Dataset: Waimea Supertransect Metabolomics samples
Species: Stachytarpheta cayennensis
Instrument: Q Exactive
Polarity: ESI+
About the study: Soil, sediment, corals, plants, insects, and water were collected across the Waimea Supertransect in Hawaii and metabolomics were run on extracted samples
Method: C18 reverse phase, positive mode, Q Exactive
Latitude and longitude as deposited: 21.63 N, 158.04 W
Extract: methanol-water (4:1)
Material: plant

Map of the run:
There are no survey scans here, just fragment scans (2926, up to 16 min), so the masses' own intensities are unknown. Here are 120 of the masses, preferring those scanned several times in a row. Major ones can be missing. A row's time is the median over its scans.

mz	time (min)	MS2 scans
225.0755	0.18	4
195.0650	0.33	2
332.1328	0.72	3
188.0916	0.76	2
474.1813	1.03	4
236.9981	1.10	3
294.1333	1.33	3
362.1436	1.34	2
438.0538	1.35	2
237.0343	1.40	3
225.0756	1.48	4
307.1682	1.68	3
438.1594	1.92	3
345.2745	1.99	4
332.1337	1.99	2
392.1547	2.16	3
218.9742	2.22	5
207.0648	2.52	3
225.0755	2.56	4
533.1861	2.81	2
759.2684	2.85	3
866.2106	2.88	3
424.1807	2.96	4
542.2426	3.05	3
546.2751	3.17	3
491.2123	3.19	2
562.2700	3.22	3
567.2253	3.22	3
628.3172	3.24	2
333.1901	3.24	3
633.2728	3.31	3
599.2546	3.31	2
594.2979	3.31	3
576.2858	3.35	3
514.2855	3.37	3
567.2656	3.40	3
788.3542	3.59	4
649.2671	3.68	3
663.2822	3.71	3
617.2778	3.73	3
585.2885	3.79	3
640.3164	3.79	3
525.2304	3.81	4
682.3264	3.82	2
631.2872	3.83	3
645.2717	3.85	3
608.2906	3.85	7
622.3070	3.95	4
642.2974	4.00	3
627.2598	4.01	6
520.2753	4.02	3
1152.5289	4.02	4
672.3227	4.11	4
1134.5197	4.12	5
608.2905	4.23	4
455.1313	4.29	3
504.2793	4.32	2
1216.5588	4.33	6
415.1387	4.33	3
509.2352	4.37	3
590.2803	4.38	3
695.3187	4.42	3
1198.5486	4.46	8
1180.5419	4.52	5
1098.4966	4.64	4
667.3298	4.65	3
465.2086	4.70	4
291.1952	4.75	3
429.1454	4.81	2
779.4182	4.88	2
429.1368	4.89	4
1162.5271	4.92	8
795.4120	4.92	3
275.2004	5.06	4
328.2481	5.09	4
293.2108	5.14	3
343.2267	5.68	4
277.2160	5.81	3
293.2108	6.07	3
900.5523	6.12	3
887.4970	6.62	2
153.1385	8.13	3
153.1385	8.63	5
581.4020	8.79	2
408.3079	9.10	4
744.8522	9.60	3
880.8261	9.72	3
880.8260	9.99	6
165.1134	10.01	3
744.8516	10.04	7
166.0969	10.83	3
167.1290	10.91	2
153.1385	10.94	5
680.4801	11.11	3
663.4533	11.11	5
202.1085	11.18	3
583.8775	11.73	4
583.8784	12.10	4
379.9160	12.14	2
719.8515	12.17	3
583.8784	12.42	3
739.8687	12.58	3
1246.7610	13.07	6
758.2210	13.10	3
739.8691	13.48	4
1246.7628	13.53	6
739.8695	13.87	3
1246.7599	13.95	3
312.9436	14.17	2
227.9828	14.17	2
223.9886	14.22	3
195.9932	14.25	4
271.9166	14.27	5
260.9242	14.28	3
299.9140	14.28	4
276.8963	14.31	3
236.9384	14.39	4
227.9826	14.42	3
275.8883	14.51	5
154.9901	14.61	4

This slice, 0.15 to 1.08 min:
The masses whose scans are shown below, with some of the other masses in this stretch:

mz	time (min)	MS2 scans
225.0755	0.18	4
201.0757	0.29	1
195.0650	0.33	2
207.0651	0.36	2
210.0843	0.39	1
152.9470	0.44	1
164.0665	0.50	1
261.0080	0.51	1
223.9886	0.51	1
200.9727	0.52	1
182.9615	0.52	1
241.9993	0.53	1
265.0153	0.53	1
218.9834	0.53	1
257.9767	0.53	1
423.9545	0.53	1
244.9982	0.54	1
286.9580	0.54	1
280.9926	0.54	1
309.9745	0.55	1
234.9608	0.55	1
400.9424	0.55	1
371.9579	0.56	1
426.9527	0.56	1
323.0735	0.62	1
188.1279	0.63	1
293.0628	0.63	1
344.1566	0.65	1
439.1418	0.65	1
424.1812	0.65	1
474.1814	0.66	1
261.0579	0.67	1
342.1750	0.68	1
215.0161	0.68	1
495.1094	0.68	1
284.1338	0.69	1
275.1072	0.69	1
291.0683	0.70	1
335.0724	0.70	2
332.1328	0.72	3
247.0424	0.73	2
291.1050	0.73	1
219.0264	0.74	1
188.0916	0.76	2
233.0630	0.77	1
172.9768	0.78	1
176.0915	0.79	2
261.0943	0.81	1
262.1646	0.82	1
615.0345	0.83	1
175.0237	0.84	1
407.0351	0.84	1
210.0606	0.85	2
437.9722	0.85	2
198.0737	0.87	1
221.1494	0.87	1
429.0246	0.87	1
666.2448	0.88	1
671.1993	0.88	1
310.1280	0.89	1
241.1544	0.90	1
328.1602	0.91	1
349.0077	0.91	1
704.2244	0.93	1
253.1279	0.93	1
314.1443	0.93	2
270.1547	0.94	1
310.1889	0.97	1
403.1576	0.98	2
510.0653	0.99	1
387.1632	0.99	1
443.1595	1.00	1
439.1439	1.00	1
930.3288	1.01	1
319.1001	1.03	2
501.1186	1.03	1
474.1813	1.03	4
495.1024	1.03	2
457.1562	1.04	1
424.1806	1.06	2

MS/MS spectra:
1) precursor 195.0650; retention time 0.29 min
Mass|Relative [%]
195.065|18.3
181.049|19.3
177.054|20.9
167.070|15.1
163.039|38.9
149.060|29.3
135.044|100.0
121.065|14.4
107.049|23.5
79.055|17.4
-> Ion formula C10H11O4+; adduct and structure open. (p = 1.00).
Peak assignments: 195.065 C10H11O4+ precursor; 181.049 C9H9O4+ (CH2 lost); 177.054 C10H9O3+ (H2O lost); 167.070 C9H11O3+ (CO lost); 163.039 C9H7O3+ (CH4O lost); 149.060 C9H9O2+ (CH2O2 lost); 135.044 C8H7O2+ (C2H4O2 lost); 121.065 C8H9O+ (C2H2O3 lost); 107.049 C7H7O+ (C3H4O3 lost); 79.055 C6H7+ (C4H4O4 lost)

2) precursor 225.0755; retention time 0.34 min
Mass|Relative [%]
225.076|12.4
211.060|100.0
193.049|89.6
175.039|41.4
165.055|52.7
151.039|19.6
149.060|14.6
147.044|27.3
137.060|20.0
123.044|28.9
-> Ion formula C11H13O5+; adduct and structure open. (p = 1.00).
Peak assignments: 225.076 C11H13O5+ precursor; 211.060 C10H11O5+ (CH2 lost); 193.049 C10H9O4+ (CH4O lost); 175.039 C10H7O3+; 165.055 C9H9O3+ (C2H4O2 lost); 151.039 C8H7O3+ (C3H6O2 lost); 149.060 C9H9O2+ (C2H4O3 lost); 147.044 C9H7O2+ (C2H6O3 lost); 137.060 C8H9O2+ (C3H4O3 lost); 123.044 C7H7O2+ (C4H6O3 lost)

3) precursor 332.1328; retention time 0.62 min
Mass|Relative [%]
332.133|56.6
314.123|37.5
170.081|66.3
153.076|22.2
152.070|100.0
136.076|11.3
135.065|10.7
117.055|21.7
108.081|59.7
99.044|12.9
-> Ion formula C14H22NO8+; adduct and structure open. (p = 1.00).
Peak assignments: 332.133 C14H22NO8+ precursor; 314.123 C14H20NO7+ (H2O lost); 170.081 C8H12NO3+ (C6H10O5 lost); 152.070 C8H10NO2+ (C6H12O6 lost); 136.076 C8H10NO+ (C6H12O7 lost); 135.065 C5H11O4+ (C9H11NO4 lost); 117.055 C5H9O3+; 108.081 C7H10N+; 99.044 C5H7O2+

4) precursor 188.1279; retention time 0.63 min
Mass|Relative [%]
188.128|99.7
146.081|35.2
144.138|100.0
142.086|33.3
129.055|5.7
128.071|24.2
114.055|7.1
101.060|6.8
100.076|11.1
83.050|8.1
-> Ion formula C9H18NO3+; adduct and structure open. (p = 0.97).
Peak assignments: 188.128 C9H18NO3+ precursor; 146.081 C6H12NO3+ (C3H6 lost); 144.138 C8H18NO+ (CO2 lost); 142.086 C7H12NO2+ (C2H6O lost); 129.055 C6H9O3+ (C3H9N lost); 128.071 C6H10NO2+ (C3H8O lost); 114.055 C5H8NO2+ (C4H10O lost); 101.060 C5H9O2+ (C4H9NO lost); 100.076 C5H10NO+ (C4H8O2 lost); 83.050 C5H7O+ (C4H11NO2 lost)

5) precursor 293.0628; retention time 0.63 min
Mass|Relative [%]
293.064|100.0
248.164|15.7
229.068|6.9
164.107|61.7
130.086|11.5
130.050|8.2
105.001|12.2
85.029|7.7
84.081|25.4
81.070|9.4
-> Fragments with one fitting formula: 130.086 C6H12NO2+, 130.050 C5H8NO3+, 85.029 C4H5O2+, 84.081 C5H10N+, 81.070 C6H9+. Possible markers: 84.081 (lysine or pipecolate immonium).

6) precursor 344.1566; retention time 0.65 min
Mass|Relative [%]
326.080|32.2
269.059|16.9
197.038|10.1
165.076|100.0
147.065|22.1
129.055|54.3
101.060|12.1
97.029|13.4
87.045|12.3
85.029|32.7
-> Likely formula C12H22O10 ([M+NH4]+, ion C12H26NO10+). (p = 0.92).
Peak assignments: 165.076 C6H13O5+ (C6H13NO5 lost); 147.065 C6H11O4+ (C6H15NO6 lost); 129.055 C6H9O3+; 101.060 C5H9O2+; 97.029 C5H5O2+; 87.045 C4H7O2+; 85.029 C4H5O2+

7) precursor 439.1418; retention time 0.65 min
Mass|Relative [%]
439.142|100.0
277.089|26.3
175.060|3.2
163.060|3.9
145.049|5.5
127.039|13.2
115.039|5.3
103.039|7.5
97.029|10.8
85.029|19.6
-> Mass differences fit C6H10O5 to 277.089. Fragments with one fitting formula: 127.039 C6H7O3+, 115.039 C5H7O3+, 103.039 C4H7O3+, 97.029 C5H5O2+, 85.029 C4H5O2+.

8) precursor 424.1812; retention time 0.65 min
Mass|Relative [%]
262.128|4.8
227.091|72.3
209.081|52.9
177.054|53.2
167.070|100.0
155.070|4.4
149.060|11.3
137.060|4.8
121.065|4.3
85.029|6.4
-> Likely formula C17H26O11 ([M+NH4]+, ion C17H30NO11+). (p = 0.99).
Peak assignments: 262.128 C11H20NO6+ (C6H10O5 lost); 227.091 C11H15O5+ (C6H15NO6 lost); 209.081 C11H13O4+; 177.054 C10H9O3+; 167.070 C9H11O3+; 155.070 C8H11O3+; 149.060 C9H9O2+; 137.060 C8H9O2+; 121.065 C8H9O+; 85.029 C4H5O2+
Candidates for C17H26O11 [M+NH4]+, with the chance of each: COc1cc(C(O)C(O)CO)cc(OC)c1OC1OC(CO)C(O)C(O)C1O (15%); COc1cc(C(O)C(CO)OC2OC(CO)C(O)C(O)C2O)cc(OC)c1O (13%); COc1cc(C(OC2OC(CO)C(O)C(O)C2O)C(O)CO)cc(OC)c1O (12%); COc1cc(C(O)C(O)COC2OC(CO)C(O)C(O)C2O)cc(OC)c1O (3%); other (57%)

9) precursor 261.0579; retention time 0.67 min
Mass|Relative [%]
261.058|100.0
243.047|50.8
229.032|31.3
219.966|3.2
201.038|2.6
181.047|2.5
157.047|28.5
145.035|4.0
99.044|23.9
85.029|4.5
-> Likely formula C8H14O8 ([M+Na]+, ion C8H14NaO8+). (p = 0.97).
Peak assignments: 261.058 C8H14NaO8+ precursor; 243.047 C8H12NaO7+ (H2O lost); 229.032 C7H10NaO7+ (CH4O lost); 201.038 C6H10NaO6+ (C2H4O2 lost); 181.047 C7H10NaO4+ (CH4O4 lost); 157.047 C5H10NaO4+ (C3H4O4 lost); 99.044 C5H7O2+ (C3H7NaO6 lost); 85.029 C4H5O2+ (C4H9NaO6 lost)
Candidates for C8H14O8 [M+Na]+, with the chance of each: COC1(C(=O)O)OC(CO)C(O)C(O)C1O (14%); other (86%)

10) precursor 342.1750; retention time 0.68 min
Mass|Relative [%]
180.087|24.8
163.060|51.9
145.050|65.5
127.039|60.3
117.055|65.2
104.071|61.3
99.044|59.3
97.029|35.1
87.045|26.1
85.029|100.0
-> Ion formula C13H28NO9+; adduct and structure open. (p = 0.94).
Peak assignments: 180.087 C6H14NO5+ (C7H14O4 lost); 163.060 C6H11O5+ (C7H17NO4 lost); 145.050 C6H9O4+; 127.039 C6H7O3+; 117.055 C5H9O3+; 99.044 C5H7O2+; 97.029 C5H5O2+; 87.045 C4H7O2+; 85.029 C4H5O2+

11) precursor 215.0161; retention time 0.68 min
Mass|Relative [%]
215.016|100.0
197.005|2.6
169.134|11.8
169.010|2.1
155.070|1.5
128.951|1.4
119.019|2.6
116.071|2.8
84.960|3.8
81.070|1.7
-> Tentative composition C6H8NaO7+.

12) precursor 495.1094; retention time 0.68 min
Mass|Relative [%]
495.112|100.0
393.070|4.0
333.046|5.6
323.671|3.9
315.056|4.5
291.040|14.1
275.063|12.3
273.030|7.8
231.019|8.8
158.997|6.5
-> Tentative composition C17H28KO14+. Another ion of the same compound would help confirm this.

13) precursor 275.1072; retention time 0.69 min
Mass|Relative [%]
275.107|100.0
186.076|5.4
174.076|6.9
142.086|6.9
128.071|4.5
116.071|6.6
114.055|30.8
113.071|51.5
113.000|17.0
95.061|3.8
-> Fragments with one fitting formula: 142.086 C7H12NO2+, 128.071 C6H10NO2+, 116.071 C5H10NO2+, 114.055 C5H8NO2+, 113.071 C5H9N2O+, 95.061 C5H7N2+.

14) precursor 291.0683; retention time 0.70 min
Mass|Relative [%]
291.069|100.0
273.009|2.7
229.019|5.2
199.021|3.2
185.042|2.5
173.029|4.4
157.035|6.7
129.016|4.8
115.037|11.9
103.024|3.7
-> Likely formula C9H16O9 ([M+Na]+, ion C9H16NaO9+). (p = 0.95).
Peak assignments: 291.069 C9H16NaO9+ precursor; 199.021 C6H8NaO6+ (C3H8O3 lost); 185.042 C6H10NaO5+ (C3H6O4 lost); 129.016 C3H6NaO4+ (C6H10O5 lost); 115.037 C3H8NaO3+ (C6H8O6 lost)

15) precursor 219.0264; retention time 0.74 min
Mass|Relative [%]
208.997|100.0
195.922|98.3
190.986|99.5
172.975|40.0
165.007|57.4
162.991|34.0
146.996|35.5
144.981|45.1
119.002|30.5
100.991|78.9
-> Unknown.

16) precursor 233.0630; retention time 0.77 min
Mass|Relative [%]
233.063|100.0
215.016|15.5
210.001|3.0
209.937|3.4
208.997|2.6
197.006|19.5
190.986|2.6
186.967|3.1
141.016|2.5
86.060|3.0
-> Tentative composition C7H14NaO7+. Another ion of the same compound would help confirm this.

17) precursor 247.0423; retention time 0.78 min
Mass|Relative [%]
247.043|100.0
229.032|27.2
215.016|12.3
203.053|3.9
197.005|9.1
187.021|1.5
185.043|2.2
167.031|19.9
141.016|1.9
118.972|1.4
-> Likely formula C7H12O8 ([M+Na]+, ion C7H12NaO8+). (p = 0.98).
Peak assignments: 247.043 C7H12NaO8+ precursor; 229.032 C7H10NaO7+ (H2O lost); 215.016 C6H8NaO7+ (CH4O lost); 203.053 C6H12NaO6+ (CO2 lost); 187.021 C5H8NaO6+ (C2H4O2 lost); 185.043 C6H10NaO5+ (CH2O3 lost); 167.031 C6H8NaO4+ (CH4O4 lost); 141.016 C4H6NaO4+ (C3H6O4 lost)

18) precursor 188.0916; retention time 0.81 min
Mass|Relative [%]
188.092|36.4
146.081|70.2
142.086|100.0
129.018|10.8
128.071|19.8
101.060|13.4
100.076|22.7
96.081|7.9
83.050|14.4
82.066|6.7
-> Likely formula C8H13NO4 ([M+H]+, ion C8H14NO4+). (p = 0.93).
Peak assignments: 188.092 C8H14NO4+ precursor; 146.081 C6H12NO3+ (C2H2O lost); 142.086 C7H12NO2+ (CH2O2 lost); 129.018 C5H5O4+ (C3H9N lost); 128.071 C6H10NO2+ (C2H4O2 lost); 101.060 C5H9O2+ (C3H5NO2 lost); 100.076 C5H10NO+ (C3H4O3 lost); 96.081 C6H10N+ (C2H4O4 lost); 83.050 C5H7O+ (C3H7NO3 lost); 82.066 C5H8N+ (C3H6O4 lost)
Candidates for C8H13NO4 [M+H]+, with the chance of each: 5-(acetamidomethyl)oxolane-2-carboxylic acid, CC(=O)NCC1CCC(C(=O)O)O1 (9%); 6-acetamido-2-oxohexanoic acid, CC(=O)NCCCCC(=O)C(=O)O (4%); other (87%)

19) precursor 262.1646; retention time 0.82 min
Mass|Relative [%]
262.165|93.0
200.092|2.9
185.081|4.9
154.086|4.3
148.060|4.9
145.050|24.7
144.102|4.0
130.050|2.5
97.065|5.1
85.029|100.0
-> Lipid: CAR 5:0;O (C12H23NO5, [M+H]+).
Peak assignments: 262.165 C12H24NO5+ precursor; 185.081 C9H13O4+; 148.060 C5H10NO4+ (C7H14O lost); 145.050 C6H9O4+ (C6H15NO lost); 97.065 C6H9O+ (C6H15NO4 lost); 85.029 C4H5O2+ (C8H19NO3 lost)

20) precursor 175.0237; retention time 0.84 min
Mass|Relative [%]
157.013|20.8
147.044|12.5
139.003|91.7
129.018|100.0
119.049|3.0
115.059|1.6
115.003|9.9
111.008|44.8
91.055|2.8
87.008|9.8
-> Ion formula C6H7O6+; adduct and structure open. May be an in-source fragment. (p = 1.00).
Peak assignments: 157.013 C6H5O5+ (H2O lost); 129.018 C5H5O4+ (CH2O2 lost); 115.003 C4H3O4+ (C2H4O2 lost); 111.008 C5H3O3+ (CH2O2 + H2O lost); 87.008 C3H3O3+ (C3H4O3 lost)

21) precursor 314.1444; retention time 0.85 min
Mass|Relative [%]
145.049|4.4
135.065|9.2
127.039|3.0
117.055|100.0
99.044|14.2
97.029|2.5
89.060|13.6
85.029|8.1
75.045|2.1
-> Ion formula C11H24NO9+; adduct and structure open. (p = 0.99).
Peak assignments: 145.049 C6H9O4+; 135.065 C5H11O4+ (C6H13NO5 lost); 117.055 C5H9O3+ (C6H15NO6 lost); 99.044 C5H7O2+; 89.060 C4H9O2+; 85.029 C4H5O2+

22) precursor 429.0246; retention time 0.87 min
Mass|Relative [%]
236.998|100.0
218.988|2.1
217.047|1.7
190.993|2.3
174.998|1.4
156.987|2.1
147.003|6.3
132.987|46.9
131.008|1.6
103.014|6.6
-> Tentative formulas, best first: C10H18N2NaO11S2+, score 0.13.

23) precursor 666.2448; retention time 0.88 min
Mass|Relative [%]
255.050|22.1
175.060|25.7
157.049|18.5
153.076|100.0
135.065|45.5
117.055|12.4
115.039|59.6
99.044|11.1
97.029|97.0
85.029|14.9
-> Likely formula C24H40O20 ([M+NH4]+, ion C24H44NO20+). (p = 0.98).
Peak assignments: 255.050 C11H11O7+; 175.060 C7H11O5+; 157.049 C7H9O4+; 153.076 C5H13O5+; 135.065 C5H11O4+; 117.055 C5H9O3+; 115.039 C5H7O3+; 99.044 C5H7O2+; 97.029 C5H5O2+; 85.029 C4H5O2+

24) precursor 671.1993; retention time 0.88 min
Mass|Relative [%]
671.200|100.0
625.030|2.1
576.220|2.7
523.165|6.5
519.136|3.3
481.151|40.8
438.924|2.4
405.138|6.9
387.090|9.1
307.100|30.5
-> Appears at about the same time as scan 23, and the two masses fit one molecule, C24H40O20, as [M+NH4]+ there and [M+Na]+ here. The ion is then C24H40NaO20+.
Peak assignments: 671.200 C24H40NaO20+ precursor; 523.165 C19H32NaO15+ (C5H8O5 lost); 519.136 C21H27O15+; 405.138 C15H26NaO11+; 387.090 C14H20NaO11+; 307.100 C10H20NaO9+

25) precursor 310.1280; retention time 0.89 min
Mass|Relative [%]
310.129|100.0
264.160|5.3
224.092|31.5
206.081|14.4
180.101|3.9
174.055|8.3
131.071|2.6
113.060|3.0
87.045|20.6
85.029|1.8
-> Ion formula C15H20NO6+; adduct and structure open. (p = 0.99).
Peak assignments: 310.129 C15H20NO6+ precursor; 224.092 C11H14NO4+ (C4H6O2 lost); 206.081 C11H12NO3+ (C4H8O3 lost); 174.055 C10H8NO2+ (C5H12O4 lost); 131.071 C6H11O3+ (C9H9NO3 lost); 113.060 C6H9O2+ (C9H11NO4 lost); 87.045 C4H7O2+; 85.029 C4H5O2+

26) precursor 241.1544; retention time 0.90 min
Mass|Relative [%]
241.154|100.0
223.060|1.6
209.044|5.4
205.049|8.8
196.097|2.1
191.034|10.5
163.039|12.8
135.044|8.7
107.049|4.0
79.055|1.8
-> Tentative composition C12H21N2O3+.

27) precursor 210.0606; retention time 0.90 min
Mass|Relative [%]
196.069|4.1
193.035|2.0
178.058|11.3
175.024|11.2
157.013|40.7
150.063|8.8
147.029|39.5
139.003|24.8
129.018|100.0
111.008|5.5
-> [M+NH4]+ of Citric acid (C6H8O7); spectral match. O=C(O)CC(O)(CC(=O)O)C(=O)O. (Carboxylic acids and derivatives).
Peak assignments: 193.035 C6H9O7+ (NH3 lost); 175.024 C6H7O6+ (H2O + NH3 lost); 157.013 C6H5O5+ (2 H2O + NH3 lost); 147.029 C5H7O5+ (CH5NO2 lost); 129.018 C5H5O4+; 111.008 C5H3O3+

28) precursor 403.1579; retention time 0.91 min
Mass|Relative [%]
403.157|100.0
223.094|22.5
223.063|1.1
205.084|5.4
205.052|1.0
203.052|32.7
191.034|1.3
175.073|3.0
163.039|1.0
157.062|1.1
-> Likely formula C16H28O10 ([M+Na]+, ion C16H28NaO10+). (p = 0.99).
Peak assignments: 403.157 C16H28NaO10+ precursor; 223.094 C10H16NaO4+ (C6H12O6 lost); 205.084 C10H14NaO3+ (C6H14O7 lost); 203.052 C6H12NaO6+; 191.034 C10H7O4+; 175.073 C9H12NaO2+

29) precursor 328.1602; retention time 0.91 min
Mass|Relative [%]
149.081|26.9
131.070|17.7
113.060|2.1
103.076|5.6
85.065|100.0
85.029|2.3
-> Ion formula C12H26NO9+; adduct and structure open. (p = 0.99).
Peak assignments: 149.081 C6H13O4+ (C6H13NO5 lost); 131.070 C6H11O3+ (C6H15NO6 lost); 103.076 C5H11O2+; 85.065 C5H9O+

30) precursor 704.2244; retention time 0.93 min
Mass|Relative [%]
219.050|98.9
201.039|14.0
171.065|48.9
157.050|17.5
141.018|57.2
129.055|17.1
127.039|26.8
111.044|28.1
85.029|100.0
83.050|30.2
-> Likely formula C26H38O21 ([M+NH4]+, ion C26H42NO21+). (p = 0.98). Class: Organooxygen compounds.
Peak assignments: 219.050 C8H11O7+; 201.039 C8H9O6+; 171.065 C8H11O4+; 157.050 C7H9O4+; 141.018 C6H5O4+; 129.055 C6H9O3+; 127.039 C6H7O3+; 111.044 C6H7O2+; 85.029 C4H5O2+; 83.050 C5H7O+

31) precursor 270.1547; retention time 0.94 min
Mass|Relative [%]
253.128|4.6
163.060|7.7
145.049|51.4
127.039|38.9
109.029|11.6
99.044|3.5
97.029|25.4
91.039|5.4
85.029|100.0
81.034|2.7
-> Likely formula C10H20O7 ([M+NH4]+, ion C10H24NO7+). (p = 0.99). Class: Organooxygen compounds.
Peak assignments: 253.128 C10H21O7+ (NH3 lost); 145.049 C6H9O4+; 127.039 C6H7O3+; 109.029 C6H5O2+; 97.029 C5H5O2+; 91.039 C3H7O3+ (C7H17NO4 lost); 85.029 C4H5O2+

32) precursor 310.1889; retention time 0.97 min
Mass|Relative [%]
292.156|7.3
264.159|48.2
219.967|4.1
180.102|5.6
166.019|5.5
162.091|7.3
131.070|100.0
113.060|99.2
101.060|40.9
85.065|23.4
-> Fragments with one fitting formula: 131.070 C6H11O3+, 101.060 C5H9O2+, 85.065 C5H9O+.

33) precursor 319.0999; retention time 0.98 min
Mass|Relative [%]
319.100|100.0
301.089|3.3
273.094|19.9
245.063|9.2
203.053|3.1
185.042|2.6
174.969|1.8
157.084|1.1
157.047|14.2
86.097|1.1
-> Likely formula C11H20O9 ([M+Na]+, ion C11H20NaO9+). (p = 0.95).
Peak assignments: 319.100 C11H20NaO9+ precursor; 301.089 C11H18NaO8+ (H2O lost); 273.094 C10H18NaO7+ (CH2O2 lost); 245.063 C8H14NaO7+ (C3H6O2 lost); 203.053 C6H12NaO6+ (C5H8O3 lost); 185.042 C6H10NaO5+ (C5H10O4 lost); 157.084 C6H14NaO3+ (C5H6O6 lost); 157.047 C5H10NaO4+ (C6H10O5 lost)

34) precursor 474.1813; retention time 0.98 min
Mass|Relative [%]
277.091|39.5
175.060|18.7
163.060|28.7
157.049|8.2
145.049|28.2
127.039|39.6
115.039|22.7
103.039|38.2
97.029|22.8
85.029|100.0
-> Likely formula C17H28O14 ([M+NH4]+, ion C17H32NO14+). (p = 0.99).
Peak assignments: 277.091 C11H17O8+ (C6H15NO6 lost); 175.060 C7H11O5+; 163.060 C6H11O5+; 157.049 C7H9O4+; 145.049 C6H9O4+; 127.039 C6H7O3+; 115.039 C5H7O3+; 103.039 C4H7O3+; 97.029 C5H5O2+; 85.029 C4H5O2+

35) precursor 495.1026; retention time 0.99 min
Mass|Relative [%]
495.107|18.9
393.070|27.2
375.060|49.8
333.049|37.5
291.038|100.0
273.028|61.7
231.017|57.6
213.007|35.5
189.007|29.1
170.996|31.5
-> Likely metal adduct ion. (p = 0.55)

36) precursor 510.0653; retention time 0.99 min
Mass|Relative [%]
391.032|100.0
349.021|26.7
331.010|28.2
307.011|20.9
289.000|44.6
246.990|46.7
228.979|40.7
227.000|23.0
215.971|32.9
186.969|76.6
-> Unknown.

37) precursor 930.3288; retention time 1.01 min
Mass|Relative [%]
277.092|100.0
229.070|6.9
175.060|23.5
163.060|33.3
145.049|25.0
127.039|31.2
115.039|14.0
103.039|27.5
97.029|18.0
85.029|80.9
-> Elutes with scan 34, and together they fit one molecule, C17H28O14, as [M+NH4]+ there and [2M+NH4]+ here. Without that clue: Fragments with one fitting formula: 127.039 C6H7O3+, 115.039 C5H7O3+, 103.039 C4H7O3+, 97.029 C5H5O2+, 85.029 C4H5O2+.

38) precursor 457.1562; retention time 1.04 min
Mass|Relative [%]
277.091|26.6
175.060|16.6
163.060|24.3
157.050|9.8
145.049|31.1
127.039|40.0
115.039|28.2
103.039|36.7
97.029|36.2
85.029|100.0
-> Elutes with scan 34, and the two masses fit one molecule, C17H28O14, as [M+NH4]+ there and [M+H]+ here. So this ion is probably C17H29O14+.
Peak assignments: 277.091 C11H17O8+ (C6H12O6 lost); 175.060 C7H11O5+; 163.060 C6H11O5+; 157.050 C7H9O4+; 145.049 C6H9O4+; 127.039 C6H7O3+; 115.039 C5H7O3+; 103.039 C4H7O3+; 97.029 C5H5O2+; 85.029 C4H5O2+

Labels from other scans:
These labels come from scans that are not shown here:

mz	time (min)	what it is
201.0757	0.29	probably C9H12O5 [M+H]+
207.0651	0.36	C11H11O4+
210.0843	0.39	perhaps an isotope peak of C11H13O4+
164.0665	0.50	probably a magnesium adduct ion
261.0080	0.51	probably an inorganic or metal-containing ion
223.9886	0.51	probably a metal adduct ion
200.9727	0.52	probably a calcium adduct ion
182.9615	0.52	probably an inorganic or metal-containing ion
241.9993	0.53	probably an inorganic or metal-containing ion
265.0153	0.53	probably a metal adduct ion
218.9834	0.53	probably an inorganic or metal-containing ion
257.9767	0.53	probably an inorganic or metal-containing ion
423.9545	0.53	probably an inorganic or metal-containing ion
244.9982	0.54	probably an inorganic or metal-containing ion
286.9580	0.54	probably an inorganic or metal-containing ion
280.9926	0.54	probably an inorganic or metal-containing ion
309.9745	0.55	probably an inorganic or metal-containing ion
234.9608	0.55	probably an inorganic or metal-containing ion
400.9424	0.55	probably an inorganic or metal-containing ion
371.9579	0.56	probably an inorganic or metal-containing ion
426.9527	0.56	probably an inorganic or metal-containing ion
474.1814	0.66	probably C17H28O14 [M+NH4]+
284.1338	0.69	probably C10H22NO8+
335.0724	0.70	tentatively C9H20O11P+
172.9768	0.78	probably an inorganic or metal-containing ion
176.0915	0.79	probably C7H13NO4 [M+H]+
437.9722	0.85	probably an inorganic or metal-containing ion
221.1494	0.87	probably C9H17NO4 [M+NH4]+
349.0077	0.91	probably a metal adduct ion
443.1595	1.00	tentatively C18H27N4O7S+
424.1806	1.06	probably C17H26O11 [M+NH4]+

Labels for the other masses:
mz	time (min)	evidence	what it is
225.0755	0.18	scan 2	C11H13O5+
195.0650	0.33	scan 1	C10H11O4+
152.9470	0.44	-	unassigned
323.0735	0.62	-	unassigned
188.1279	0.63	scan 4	C9H18NO3+
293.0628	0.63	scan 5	unassigned
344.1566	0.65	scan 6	probably C12H22O10 [M+NH4]+
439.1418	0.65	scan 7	unassigned
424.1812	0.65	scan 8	probably C17H26O11 [M+NH4]+
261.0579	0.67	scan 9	probably C8H14O8 [M+Na]+
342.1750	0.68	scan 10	C13H28NO9+
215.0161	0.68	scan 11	tentatively C6H8NaO7+
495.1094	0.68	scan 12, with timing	probably [M+K]+ of the molecule that gives 474.1814 (C17H28O14)
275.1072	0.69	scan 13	unassigned
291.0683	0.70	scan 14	probably C9H16O9 [M+Na]+
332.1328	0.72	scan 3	C14H22NO8+
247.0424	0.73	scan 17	probably C7H12O8 [M+Na]+
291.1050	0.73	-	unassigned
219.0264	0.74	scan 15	unassigned
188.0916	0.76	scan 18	probably C8H13NO4 [M+H]+
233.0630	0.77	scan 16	tentatively C7H14NaO7+
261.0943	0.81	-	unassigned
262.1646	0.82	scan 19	CAR 5:0;O, C12H23NO5 [M+H]+
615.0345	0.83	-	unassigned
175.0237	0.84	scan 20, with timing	probably [M+H-H2O]+ of the molecule that gives 210.0606 (putatively Citric acid)
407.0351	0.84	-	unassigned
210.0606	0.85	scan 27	putatively Citric acid, C6H8O7 [M+NH4]+
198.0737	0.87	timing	probably [M+Na]+ of the molecule that gives 176.0915 (C7H13NO4)
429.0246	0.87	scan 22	unassigned
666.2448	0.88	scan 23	probably C24H40O20 [M+NH4]+
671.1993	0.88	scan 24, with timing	probably [M+Na]+ of the molecule that gives 666.2448 (C24H40O20)
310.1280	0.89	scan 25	C15H20NO6+
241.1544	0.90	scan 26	tentatively C12H21N2O3+
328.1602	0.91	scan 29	C12H26NO9+
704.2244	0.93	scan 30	probably C26H38O21 [M+NH4]+
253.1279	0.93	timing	probably [M+H]+ of the molecule that gives 270.1547 (C10H20O7)
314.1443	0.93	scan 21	C11H24NO9+
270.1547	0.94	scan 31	probably C10H20O7 [M+NH4]+
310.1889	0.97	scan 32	unassigned
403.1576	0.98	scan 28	probably C16H28O10 [M+Na]+
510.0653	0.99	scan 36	unassigned
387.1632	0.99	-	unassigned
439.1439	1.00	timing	probably [M+H-H2O]+ of the molecule that gives 474.1813 (C17H28O14)
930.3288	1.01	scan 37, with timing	probably [2M+NH4]+ of the molecule that gives 474.1813 (C17H28O14)
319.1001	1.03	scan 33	probably C11H20O9 [M+Na]+
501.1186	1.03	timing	probably [M+2Na-H]+ of the molecule that gives 474.1813 (C17H28O14)
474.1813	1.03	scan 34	probably C17H28O14 [M+NH4]+
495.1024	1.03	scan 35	probably a metal adduct ion
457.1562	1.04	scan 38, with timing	probably [M+H]+ of the molecule that gives 474.1813 (C17H28O14)

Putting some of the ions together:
- At 0.66 min, 2 masses probably come from one molecule, C17H28O14: 474.1814 [M+NH4]+ and 495.1094 [M+K]+.
- At 0.79 min, 2 masses probably come from one molecule, C7H13NO4: 176.0915 [M+H]+ and 198.0737 [M+Na]+.
- At 0.85 min, 2 masses probably come from one molecule, putatively Citric acid (C6H8O7): 210.0606 [M+NH4]+ and 175.0237 [M+H-H2O]+.
- At 0.88 min, 2 masses probably come from one molecule, C24H40O20: 666.2448 [M+NH4]+ and 671.1993 [M+Na]+.
- At 0.94 min, 2 masses probably come from one molecule, C10H20O7: 270.1547 [M+NH4]+ and 253.1279 [M+H]+.
- At 1.03 min, 5 masses probably come from one molecule, C17H28O14: 474.1813 [M+NH4]+, 457.1562 [M+H]+, 439.1439 [M+H-H2O]+, 501.1186 [M+2Na-H]+ and 930.3288 [2M+NH4]+.